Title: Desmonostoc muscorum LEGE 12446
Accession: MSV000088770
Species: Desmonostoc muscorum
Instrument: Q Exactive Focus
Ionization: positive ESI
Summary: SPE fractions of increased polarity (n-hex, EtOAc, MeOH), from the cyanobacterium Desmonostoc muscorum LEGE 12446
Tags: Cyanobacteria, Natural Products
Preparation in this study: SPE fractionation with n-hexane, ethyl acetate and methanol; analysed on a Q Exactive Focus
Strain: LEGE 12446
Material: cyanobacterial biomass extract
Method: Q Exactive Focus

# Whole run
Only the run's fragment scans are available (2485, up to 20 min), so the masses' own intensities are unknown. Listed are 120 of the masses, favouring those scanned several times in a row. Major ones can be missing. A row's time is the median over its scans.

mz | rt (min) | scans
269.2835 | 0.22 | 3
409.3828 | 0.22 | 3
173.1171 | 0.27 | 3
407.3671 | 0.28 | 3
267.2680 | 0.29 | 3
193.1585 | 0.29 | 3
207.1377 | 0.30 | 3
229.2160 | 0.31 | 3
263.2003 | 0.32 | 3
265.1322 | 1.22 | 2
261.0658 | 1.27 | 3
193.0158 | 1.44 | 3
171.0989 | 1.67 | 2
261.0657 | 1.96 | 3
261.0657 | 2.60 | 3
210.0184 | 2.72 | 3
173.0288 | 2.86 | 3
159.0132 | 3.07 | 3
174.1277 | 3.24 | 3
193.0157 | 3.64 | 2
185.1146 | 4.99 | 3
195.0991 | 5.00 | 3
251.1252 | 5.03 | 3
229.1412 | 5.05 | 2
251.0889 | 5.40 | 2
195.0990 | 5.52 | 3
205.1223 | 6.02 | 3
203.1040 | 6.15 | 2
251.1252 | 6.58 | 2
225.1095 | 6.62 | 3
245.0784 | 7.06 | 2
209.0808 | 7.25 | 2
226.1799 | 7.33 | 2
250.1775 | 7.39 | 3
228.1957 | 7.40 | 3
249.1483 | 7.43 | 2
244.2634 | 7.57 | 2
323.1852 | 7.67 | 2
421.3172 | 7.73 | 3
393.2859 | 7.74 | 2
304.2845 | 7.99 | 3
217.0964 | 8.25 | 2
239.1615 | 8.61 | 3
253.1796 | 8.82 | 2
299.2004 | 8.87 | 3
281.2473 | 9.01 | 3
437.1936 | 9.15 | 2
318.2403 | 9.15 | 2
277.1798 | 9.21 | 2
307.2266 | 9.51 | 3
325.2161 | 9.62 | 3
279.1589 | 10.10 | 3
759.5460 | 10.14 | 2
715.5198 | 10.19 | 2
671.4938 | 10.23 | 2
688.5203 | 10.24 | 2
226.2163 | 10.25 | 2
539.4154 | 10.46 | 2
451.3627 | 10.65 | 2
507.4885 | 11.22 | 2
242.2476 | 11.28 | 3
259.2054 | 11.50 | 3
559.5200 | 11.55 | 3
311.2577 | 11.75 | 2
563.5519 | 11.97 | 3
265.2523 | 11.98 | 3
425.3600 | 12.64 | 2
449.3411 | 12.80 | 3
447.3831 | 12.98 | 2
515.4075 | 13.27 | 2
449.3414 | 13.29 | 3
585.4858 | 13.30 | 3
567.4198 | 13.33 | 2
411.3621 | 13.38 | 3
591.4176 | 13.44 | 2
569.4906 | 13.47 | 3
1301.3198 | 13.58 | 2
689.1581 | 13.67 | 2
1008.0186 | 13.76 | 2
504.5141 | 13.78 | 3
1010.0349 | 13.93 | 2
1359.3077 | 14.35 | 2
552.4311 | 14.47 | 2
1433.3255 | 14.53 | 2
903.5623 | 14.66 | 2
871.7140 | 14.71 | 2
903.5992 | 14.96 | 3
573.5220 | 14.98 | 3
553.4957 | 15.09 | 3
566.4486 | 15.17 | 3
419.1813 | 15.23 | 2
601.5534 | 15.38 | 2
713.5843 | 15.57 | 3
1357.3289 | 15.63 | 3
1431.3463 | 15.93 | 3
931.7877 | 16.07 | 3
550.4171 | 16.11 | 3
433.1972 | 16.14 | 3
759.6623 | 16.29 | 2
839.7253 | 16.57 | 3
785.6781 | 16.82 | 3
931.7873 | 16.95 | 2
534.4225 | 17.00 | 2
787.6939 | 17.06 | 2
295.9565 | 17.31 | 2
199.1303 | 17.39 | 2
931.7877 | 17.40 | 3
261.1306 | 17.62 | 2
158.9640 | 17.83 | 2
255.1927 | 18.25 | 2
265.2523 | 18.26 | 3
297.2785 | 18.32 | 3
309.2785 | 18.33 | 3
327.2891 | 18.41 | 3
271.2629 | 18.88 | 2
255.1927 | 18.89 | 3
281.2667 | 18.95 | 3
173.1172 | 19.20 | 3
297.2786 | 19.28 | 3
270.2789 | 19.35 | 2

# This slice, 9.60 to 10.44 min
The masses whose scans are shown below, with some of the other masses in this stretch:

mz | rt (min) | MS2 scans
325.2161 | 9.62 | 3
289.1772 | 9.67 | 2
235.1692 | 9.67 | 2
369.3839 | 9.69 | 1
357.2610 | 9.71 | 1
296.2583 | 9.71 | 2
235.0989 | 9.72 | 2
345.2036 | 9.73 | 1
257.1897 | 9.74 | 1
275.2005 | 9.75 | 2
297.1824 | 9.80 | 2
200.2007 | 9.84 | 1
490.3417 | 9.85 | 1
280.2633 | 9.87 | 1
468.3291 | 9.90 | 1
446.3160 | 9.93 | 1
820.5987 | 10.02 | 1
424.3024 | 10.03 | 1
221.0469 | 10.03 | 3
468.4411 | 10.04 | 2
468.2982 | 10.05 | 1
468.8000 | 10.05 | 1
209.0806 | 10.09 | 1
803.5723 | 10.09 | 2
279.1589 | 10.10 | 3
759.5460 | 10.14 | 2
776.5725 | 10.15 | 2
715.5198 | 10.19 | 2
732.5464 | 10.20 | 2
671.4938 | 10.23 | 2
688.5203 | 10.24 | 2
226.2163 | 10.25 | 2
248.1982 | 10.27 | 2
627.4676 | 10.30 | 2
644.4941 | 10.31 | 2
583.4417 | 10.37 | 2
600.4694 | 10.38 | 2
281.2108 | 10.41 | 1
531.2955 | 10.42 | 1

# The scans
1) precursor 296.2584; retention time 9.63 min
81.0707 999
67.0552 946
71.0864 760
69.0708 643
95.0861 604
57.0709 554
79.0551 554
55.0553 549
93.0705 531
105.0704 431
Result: Ion formula C18H34NO2+; adduct and structure open.

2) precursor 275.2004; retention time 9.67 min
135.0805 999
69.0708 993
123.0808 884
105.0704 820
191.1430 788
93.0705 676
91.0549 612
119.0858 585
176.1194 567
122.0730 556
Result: Ion formula C18H27O2+; adduct and structure open.

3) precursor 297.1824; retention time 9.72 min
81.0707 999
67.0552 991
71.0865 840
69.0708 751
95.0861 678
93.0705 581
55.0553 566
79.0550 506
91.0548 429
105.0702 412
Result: Ion formula C18H26NaO2+; adduct and structure open. Another ion of the same compound would help confirm this.

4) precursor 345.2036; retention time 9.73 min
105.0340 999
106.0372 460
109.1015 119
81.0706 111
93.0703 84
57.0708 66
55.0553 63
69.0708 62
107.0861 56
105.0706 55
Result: Ion formula C19H30NaO4+; adduct and structure open. Another ion of the same compound would help confirm this.

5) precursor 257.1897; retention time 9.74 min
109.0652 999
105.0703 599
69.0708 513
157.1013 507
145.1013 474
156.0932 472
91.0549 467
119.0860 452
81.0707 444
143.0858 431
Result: Ion formula C18H25O+; adduct and structure open. Another ion of the same compound would help confirm this.

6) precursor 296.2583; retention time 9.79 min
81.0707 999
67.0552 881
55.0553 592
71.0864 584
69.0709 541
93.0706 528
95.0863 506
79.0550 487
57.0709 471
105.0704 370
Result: Ion formula C18H34NO2+; adduct and structure open. A better scan would help confirm this.

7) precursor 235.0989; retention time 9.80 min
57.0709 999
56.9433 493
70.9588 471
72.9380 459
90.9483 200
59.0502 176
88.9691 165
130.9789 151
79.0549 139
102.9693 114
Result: Probably not a sample metabolite as such: iron adduct ion, FeC9H23O3+.

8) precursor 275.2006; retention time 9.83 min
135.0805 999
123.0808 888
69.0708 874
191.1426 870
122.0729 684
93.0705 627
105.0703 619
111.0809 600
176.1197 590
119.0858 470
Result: Ion formula C18H27O2+; adduct and structure open.

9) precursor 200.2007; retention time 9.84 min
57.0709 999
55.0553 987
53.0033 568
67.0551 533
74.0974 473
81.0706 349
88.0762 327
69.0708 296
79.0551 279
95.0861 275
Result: Likely formula C12H25NO ([M+H]+, ion C12H26NO+).
Candidates for C12H25NO [M+H]+, with the chance of each:
  Dodecanamide, CCCCCCCCCCCC(N)=O (0.15)
  none of these (0.85)

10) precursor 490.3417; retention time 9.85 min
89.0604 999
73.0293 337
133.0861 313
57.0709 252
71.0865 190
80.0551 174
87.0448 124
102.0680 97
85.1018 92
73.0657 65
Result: Fragments with one fitting formula: 89.0604 C4H9O2+, 87.0448 C4H7O2+, 85.1018 C6H13+, 73.0293 C3H5O2+, 71.0865 C5H11+. Commonly read as 89.0604 (polyethylene glycol unit), though other structures fit.

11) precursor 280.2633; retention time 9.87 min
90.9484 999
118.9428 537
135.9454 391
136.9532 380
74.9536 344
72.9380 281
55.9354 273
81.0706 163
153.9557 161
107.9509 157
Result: Fragments with one fitting formula: 81.0706 C6H9+.

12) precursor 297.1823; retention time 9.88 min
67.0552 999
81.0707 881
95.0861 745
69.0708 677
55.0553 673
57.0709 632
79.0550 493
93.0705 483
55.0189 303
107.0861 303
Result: Ion formula C18H26NaO2+; adduct and structure open. Another ion of the same compound would help confirm this.

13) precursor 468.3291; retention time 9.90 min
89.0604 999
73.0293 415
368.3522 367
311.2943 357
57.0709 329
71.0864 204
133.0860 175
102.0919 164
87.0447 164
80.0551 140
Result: Fragments with one fitting formula: 102.0919 C5H12NO+, 89.0604 C4H9O2+, 87.0447 C4H7O2+, 73.0293 C3H5O2+, 71.0864 C5H11+. Commonly read as 89.0604 (polyethylene glycol unit), though other structures fit.

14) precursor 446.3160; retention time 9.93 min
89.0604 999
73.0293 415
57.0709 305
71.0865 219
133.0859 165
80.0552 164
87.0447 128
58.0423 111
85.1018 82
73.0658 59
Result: Fragments with one fitting formula: 89.0604 C4H9O2+, 87.0447 C4H7O2+, 85.1018 C6H13+, 73.0293 C3H5O2+, 71.0865 C5H11+. Commonly read as 89.0604 (polyethylene glycol unit), though other structures fit.

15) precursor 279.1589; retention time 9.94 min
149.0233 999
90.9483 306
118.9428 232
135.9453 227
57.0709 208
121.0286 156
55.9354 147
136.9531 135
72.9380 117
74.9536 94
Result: Likely formula C16H22O4 ([M+H]+, ion C16H23O4+).
Candidates for C16H22O4 [M+H]+, with the chance of each:
  Octyl hydrogen phthalate, CCCCCCCCOC(=O)c1ccccc1C(=O)O (0.25)
  Butyl isobutyl phthalate, CCCCOC(=O)c1ccccc1C(=O)OCC(C)C (0.12)
  Dibutyl phthalate, CCCCOC(=O)c1ccccc1C(=O)OCCCC (0.11)
  Diisobutyl phthalate, CC(C)COC(=O)c1ccccc1C(=O)OCC(C)C (0.11)
  2-(5-methylheptoxycarbonyl)benzoic acid, CCC(C)CCCCOC(=O)c1ccccc1C(=O)O (0.03)
  none of these (0.38)

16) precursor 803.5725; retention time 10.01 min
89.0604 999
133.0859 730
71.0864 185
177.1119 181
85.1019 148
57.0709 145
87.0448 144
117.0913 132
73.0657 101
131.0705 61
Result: Ion formula C40H83O15+; adduct and structure open.

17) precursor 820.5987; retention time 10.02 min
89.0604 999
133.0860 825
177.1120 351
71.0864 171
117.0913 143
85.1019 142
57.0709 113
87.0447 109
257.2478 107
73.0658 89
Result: Likely formula C40H82O15 ([M+NH4]+, ion C40H86NO15+).

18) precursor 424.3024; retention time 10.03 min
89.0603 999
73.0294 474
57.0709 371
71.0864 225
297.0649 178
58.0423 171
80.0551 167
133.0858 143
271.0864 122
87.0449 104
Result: Fragments with one fitting formula: 89.0603 C4H9O2+, 87.0449 C4H7O2+, 73.0294 C3H5O2+, 71.0864 C5H11+. Commonly read as 89.0603 (polyethylene glycol unit), though other structures fit.

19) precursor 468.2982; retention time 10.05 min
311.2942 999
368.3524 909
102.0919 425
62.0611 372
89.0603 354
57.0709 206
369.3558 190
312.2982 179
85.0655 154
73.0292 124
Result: Fragments with one fitting formula: 102.0919 C5H12NO+, 89.0603 C4H9O2+, 85.0655 C5H9O+, 73.0292 C3H5O2+. Commonly read as 89.0603 (polyethylene glycol unit), though other structures fit.

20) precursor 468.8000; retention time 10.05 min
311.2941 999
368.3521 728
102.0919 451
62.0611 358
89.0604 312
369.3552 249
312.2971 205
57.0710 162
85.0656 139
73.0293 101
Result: Fragments with one fitting formula: 102.0919 C5H12NO+, 89.0604 C4H9O2+, 85.0656 C5H9O+, 73.0293 C3H5O2+. Commonly read as 89.0604 (polyethylene glycol unit), though other structures fit.

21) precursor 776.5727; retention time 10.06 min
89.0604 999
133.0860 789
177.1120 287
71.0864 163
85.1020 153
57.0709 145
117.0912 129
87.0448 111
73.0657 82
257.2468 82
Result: Best ion formula, uncertain: C38H82NO14+.
Candidates for C38H78O14 [M+NH4]+, with the chance of each:
  CCCCCCCCCCCCOCCOCCOCCOCCOCCOCCOCCOCCOCCOCCOCCOCCOCCO (0.42)
  none of these (0.58)

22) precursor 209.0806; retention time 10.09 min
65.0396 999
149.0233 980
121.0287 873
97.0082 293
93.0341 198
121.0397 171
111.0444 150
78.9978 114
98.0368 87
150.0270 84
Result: Likely formula C11H12O4 ([M+H]+, ion C11H13O4+). Likely class: Benzene and substituted derivatives.

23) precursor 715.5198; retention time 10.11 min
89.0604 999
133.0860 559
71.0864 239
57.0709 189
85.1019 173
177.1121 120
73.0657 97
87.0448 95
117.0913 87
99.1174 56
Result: Ion formula C36H75O13+; adduct and structure open.

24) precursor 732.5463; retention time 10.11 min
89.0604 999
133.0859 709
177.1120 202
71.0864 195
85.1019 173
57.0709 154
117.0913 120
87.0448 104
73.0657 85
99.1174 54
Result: [M+NH4]+ of C36H74O13; a weak lead is CCCCCCCCCCCCOCCOCCOCCOCCOCCOCCOCCOCCOCCOCCOCCOCCO or something close to it.

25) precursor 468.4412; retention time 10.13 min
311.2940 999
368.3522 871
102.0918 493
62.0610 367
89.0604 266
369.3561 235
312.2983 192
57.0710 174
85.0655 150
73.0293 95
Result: Likely formula C29H57NO3 ([M+H]+, ion C29H58NO3+).

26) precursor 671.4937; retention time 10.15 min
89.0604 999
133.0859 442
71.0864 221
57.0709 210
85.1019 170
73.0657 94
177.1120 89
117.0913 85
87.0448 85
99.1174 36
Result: [M+H]+ of C34H70O12; a weak lead is CCCCCCCCCCCCOCCOCCOCCOCCOCCOCCOCCOCCOCCOCCOCCO or something close to it.

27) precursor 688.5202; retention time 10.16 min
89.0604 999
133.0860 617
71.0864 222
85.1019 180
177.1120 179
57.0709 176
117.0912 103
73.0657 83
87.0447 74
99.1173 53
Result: Elutes with scan 26, and the two masses fit one molecule, C34H70O12, as [M+H]+ there and [M+NH4]+ here. [M+NH4]+ of C34H70O12; a weak lead is CCCCCCCCCCCCOCCOCCOCCOCCOCCOCCOCCOCCOCCOCCOCCO or something close to it.

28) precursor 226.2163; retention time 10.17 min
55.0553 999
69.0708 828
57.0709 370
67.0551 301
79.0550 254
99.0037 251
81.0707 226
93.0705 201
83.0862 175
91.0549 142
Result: Best ion formula, uncertain: C14H28NO+. The call may need more than this one scan.

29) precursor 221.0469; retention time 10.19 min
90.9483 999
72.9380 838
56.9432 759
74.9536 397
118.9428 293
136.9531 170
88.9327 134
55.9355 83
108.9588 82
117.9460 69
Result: Likely inorganic or metal-containing ion.

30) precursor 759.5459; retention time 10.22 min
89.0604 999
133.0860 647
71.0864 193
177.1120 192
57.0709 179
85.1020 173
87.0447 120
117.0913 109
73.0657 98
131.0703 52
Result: Best ion formula, uncertain: C38H79O14+.

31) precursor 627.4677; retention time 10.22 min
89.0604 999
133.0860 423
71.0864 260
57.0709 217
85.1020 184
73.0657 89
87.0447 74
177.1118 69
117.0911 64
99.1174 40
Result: [M+H]+ of C32H66O11; a weak lead is CCCCCCCCCCCCOCCOCCOCCOCCOCCOCCOCCOCCOCCOCCO or something close to it.

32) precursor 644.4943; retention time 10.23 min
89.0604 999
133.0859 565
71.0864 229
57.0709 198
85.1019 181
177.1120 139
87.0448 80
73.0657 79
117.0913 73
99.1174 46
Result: Comes out with scan 31, and the two masses fit one molecule, C32H66O11, as [M+H]+ there and [M+NH4]+ here. [M+NH4]+ of C32H66O11; a weak lead is CCCCCCCCCCCCOCCOCCOCCOCCOCCOCCOCCOCCOCCOCCO or something close to it. Likely class: Organooxygen compounds.

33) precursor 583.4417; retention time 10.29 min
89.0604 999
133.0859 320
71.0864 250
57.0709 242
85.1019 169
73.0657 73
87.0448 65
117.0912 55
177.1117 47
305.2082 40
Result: Likely Polidocanol, CCCCCCCCCCCCOCCOCCOCCOCCOCCOCCOCCOCCOCCO or a close isomer (C30H62O10, [M+H]+).

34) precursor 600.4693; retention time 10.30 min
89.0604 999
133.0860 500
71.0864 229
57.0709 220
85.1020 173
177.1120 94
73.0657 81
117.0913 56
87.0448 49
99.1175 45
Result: Appears at about the same time as scan 33, and the two masses fit one molecule, C30H62O10, as [M+H]+ there and [M+NH4]+ here. [M+NH4]+, C30H62O10, CCCCCCCCCCCCOCCOCCOCCOCCOCCOCCOCCOCCOCCO, Polidocanol [level 2] Branching and double-bond position are not determined by this spectrum.

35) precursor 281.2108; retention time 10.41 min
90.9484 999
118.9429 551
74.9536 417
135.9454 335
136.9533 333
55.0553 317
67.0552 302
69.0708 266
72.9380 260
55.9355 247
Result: Ion formula C17H29O3+; adduct and structure open. Some main peaks are unassigned, so the spectrum may be mixed.

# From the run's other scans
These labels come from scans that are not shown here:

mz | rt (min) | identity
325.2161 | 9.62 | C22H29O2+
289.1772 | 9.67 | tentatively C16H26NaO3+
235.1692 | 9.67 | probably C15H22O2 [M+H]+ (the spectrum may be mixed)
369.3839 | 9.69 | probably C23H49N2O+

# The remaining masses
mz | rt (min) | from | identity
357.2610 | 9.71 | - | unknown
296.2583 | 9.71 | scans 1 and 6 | C18H34NO2+
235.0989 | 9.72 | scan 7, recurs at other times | probably an iron adduct ion (perhaps background, or a peak's tail)
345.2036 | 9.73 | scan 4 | probably C19H30NaO4+
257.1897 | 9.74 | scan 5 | probably C18H25O+
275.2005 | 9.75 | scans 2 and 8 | C18H27O2+
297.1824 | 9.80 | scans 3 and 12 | probably C18H26NaO2+
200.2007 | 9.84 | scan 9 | probably C12H25NO [M+H]+
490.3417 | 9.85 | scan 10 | unknown
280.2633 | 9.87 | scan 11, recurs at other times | unknown (perhaps background, or a peak's tail)
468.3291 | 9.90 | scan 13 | unknown
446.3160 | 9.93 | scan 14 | unknown
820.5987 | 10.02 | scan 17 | probably C40H82O15 [M+NH4]+, in a PEG-type series, so probably a contaminant
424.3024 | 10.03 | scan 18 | unknown
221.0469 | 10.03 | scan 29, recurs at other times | probably an inorganic or metal-containing ion (perhaps background, or a peak's tail)
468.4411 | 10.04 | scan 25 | probably C29H57NO3 [M+H]+
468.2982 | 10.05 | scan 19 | unknown
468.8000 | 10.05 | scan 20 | unknown
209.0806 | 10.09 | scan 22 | probably C11H12O4 [M+H]+
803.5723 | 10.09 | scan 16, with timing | probably [M+H]+ of the molecule that gives 820.5987 (C40H82O15), in a PEG-type series, so probably a contaminant
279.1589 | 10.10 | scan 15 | probably C16H22O4 [M+H]+
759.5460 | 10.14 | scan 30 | tentatively C38H79O14+, in a PEG-type series, so probably a contaminant
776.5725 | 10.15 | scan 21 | tentatively C38H82NO14+, in a PEG-type series, so probably a contaminant
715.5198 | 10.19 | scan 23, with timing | probably [M+H]+ of the molecule that gives 732.5464 (C36H74O13), usually a lab contaminant
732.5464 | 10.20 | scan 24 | tentatively CCCCCCCCCCCCOCCOCCOCCOCCOCCOCCOCCOCCOCCOCCOCCOCCO or an isomer, C36H74O13 [M+NH4]+, usually a lab contaminant
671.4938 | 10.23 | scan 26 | tentatively CCCCCCCCCCCCOCCOCCOCCOCCOCCOCCOCCOCCOCCOCCOCCO or an isomer, C34H70O12 [M+H]+, usually a lab contaminant
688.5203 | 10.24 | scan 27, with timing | probably [M+NH4]+ of the molecule that gives 671.4938 (C34H70O12), usually a lab contaminant
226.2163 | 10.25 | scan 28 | tentatively C14H28NO+
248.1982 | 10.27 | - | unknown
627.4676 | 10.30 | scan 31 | tentatively CCCCCCCCCCCCOCCOCCOCCOCCOCCOCCOCCOCCOCCOCCO or an isomer, C32H66O11 [M+H]+, usually a lab contaminant
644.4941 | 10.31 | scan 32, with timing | probably [M+NH4]+ of the molecule that gives 627.4676 (tentatively CCCCCCCCCCCCOCCOCCOCCOCCOCCOCCOCCOCCOCCOCCO or an isomer), usually a lab contaminant
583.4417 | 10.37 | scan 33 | likely Polidocanol or an isomer, C30H62O10 [M+H]+, usually a lab contaminant
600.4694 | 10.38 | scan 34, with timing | probably [M+NH4]+ of the molecule that gives 583.4417 (likely Polidocanol or an isomer), usually a lab contaminant
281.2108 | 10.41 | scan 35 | probably C17H29O3+ (the spectrum may be mixed)
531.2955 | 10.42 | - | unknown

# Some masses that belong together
- At 10.02 min, 2 masses probably come from one molecule, C40H82O15, in a PEG-type series, so probably a contaminant: 820.5987 [M+NH4]+ and 803.5723 [M+H]+.
- At 10.20 min, 2 masses probably come from one molecule, tentatively CCCCCCCCCCCCOCCOCCOCCOCCOCCOCCOCCOCCOCCOCCOCCOCCO or an isomer (C36H74O13), usually a lab contaminant: 732.5464 [M+NH4]+ and 715.5198 [M+H]+.
- At 10.23 min, 2 masses probably come from one molecule, tentatively CCCCCCCCCCCCOCCOCCOCCOCCOCCOCCOCCOCCOCCOCCOCCO or an isomer (C34H70O12), usually a lab contaminant: 671.4938 [M+H]+ and 688.5203 [M+NH4]+.
- At 10.30 min, 2 masses probably come from one molecule, tentatively CCCCCCCCCCCCOCCOCCOCCOCCOCCOCCOCCOCCOCCOCCO or an isomer (C32H66O11), usually a lab contaminant: 627.4676 [M+H]+ and 644.4941 [M+NH4]+.
- At 10.37 min, 2 masses probably come from one molecule, likely Polidocanol or an isomer (C30H62O10), usually a lab contaminant: 583.4417 [M+H]+ and 600.4694 [M+NH4]+.